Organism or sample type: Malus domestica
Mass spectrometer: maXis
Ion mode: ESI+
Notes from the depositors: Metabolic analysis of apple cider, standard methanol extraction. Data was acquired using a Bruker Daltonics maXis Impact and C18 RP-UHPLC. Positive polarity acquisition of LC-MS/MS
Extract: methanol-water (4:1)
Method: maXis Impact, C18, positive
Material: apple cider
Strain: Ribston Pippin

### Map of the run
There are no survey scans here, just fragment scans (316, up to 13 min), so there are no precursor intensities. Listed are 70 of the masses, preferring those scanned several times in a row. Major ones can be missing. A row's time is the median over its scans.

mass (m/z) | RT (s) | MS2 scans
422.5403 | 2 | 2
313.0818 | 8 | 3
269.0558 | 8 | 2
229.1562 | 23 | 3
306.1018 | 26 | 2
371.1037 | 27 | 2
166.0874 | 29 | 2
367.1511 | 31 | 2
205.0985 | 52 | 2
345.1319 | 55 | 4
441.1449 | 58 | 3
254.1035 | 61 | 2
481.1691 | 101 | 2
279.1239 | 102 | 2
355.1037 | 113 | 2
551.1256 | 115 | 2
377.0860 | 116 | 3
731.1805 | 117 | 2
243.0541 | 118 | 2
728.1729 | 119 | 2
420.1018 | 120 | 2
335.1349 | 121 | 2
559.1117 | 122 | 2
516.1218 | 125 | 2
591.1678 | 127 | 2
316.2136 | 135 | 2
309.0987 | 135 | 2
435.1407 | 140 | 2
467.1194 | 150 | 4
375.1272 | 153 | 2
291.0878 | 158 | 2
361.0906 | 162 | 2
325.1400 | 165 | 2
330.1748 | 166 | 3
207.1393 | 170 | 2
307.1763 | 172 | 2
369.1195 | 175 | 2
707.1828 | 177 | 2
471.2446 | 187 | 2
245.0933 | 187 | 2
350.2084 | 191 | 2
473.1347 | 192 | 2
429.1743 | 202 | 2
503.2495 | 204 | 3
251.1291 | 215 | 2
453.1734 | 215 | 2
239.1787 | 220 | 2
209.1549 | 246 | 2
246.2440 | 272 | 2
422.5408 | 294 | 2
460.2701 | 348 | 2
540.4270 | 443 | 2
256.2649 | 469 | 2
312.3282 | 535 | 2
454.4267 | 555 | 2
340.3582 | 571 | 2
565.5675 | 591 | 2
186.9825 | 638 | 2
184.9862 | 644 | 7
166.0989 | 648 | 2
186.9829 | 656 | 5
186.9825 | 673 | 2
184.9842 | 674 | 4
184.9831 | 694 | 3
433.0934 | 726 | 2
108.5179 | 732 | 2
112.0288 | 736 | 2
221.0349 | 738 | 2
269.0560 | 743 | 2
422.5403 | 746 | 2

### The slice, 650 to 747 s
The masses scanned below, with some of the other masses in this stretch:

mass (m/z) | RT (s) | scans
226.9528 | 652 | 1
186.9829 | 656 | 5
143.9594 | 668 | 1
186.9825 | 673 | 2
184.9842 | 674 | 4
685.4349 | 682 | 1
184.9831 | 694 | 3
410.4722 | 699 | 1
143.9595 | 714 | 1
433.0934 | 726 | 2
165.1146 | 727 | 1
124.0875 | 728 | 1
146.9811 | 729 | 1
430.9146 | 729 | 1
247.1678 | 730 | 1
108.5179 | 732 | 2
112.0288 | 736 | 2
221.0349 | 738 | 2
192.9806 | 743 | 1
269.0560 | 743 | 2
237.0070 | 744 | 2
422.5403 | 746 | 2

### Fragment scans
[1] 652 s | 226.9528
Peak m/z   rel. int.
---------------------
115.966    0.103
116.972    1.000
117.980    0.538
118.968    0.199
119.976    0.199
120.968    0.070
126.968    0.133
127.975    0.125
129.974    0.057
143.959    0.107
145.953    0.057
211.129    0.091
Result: Reads as salt cluster ion. Estimated probability 0.80.

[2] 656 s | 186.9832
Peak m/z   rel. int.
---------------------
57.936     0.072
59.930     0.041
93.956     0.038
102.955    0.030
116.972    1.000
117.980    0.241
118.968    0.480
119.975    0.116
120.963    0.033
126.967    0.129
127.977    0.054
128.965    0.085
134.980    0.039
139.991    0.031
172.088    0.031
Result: Reads as inorganic or metal-containing ion. Estimated probability 0.80.

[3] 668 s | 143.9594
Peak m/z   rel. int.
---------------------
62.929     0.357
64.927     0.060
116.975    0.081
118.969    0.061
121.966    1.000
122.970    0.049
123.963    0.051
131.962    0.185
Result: Reads as inorganic or metal-containing ion. Estimated probability 0.80.

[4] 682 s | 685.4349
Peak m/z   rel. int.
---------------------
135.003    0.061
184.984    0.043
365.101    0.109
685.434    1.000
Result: Best ion formula, uncertain: C42H63NaO4P+. Another ion of the same compound would help confirm this.

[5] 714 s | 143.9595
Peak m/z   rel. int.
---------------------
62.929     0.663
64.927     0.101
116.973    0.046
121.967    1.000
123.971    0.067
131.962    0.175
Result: Reads as inorganic or metal-containing ion. Estimated probability 0.80.

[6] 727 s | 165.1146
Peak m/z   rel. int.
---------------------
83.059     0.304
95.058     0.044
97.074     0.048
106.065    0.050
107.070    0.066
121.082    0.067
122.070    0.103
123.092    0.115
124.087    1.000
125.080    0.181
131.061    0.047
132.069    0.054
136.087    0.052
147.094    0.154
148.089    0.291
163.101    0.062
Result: Best ion formula, uncertain: C8H13N4+. A better scan would help confirm this. Estimated probability 0.77.

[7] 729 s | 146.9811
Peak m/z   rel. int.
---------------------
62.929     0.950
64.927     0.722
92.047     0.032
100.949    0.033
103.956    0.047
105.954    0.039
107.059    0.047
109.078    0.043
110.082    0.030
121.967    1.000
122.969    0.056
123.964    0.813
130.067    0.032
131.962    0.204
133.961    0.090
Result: Reads as inorganic or metal-containing ion. Estimated probability 0.80.

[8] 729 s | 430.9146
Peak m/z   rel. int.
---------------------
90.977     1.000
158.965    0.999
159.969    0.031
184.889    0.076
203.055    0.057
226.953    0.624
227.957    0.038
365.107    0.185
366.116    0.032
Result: Reads as salt cluster ion. Estimated probability 0.80.

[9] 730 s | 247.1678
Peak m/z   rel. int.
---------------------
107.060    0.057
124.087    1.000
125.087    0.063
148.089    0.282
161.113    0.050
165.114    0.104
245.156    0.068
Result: Best ion formula, uncertain: C12H19N6+. Estimated probability 0.74.

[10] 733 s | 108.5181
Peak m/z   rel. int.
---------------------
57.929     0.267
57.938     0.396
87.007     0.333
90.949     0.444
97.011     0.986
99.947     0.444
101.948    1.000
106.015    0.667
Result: Reads as inorganic or metal-containing ion. A better scan would help confirm this. Estimated probability 0.76.

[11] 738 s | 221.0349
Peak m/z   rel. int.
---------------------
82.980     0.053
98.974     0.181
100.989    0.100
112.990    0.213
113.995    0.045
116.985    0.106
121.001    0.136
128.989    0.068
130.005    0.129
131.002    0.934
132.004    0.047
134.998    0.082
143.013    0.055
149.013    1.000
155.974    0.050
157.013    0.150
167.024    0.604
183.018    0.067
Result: Likely calcium adduct ion: CaC6H13O6+. Estimated probability 0.74.

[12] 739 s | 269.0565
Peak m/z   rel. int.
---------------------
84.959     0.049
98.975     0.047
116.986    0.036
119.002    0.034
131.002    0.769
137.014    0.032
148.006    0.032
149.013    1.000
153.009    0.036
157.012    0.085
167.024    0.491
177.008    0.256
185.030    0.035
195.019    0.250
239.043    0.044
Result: Reads as metal adduct ion. Estimated probability 0.70.

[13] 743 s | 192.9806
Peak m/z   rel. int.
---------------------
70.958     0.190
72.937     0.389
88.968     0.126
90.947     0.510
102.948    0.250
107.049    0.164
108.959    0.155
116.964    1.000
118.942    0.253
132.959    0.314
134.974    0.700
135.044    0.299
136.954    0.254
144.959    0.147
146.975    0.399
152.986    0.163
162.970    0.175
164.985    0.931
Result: Reads as inorganic or metal-containing ion. Estimated probability 0.80.

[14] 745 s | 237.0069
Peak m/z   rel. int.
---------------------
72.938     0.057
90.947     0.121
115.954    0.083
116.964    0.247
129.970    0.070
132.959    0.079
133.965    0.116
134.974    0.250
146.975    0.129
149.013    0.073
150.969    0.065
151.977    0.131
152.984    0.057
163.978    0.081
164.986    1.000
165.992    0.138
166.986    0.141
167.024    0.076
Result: Reads as inorganic or metal-containing ion. Estimated probability 0.80.

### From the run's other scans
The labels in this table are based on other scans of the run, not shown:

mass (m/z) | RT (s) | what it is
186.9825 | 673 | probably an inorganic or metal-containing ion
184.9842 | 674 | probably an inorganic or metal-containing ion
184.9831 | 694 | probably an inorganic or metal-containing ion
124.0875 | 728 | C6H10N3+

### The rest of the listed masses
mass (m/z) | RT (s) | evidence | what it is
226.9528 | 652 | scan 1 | probably a salt cluster ion
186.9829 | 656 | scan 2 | probably an inorganic or metal-containing ion
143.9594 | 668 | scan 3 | probably an inorganic or metal-containing ion
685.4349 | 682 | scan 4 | tentatively C42H63NaO4P+
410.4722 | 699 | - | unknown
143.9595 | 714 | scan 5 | probably an inorganic or metal-containing ion
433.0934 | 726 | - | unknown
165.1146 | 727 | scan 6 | tentatively C8H13N4+
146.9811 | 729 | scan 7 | probably an inorganic or metal-containing ion
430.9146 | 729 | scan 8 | probably a salt cluster ion
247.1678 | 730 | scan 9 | tentatively C12H19N6+
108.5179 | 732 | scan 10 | probably an inorganic or metal-containing ion
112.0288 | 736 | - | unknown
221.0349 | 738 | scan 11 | probably a calcium adduct ion
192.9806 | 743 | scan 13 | probably an inorganic or metal-containing ion
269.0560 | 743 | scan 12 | probably a metal adduct ion
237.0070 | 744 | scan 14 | probably an inorganic or metal-containing ion
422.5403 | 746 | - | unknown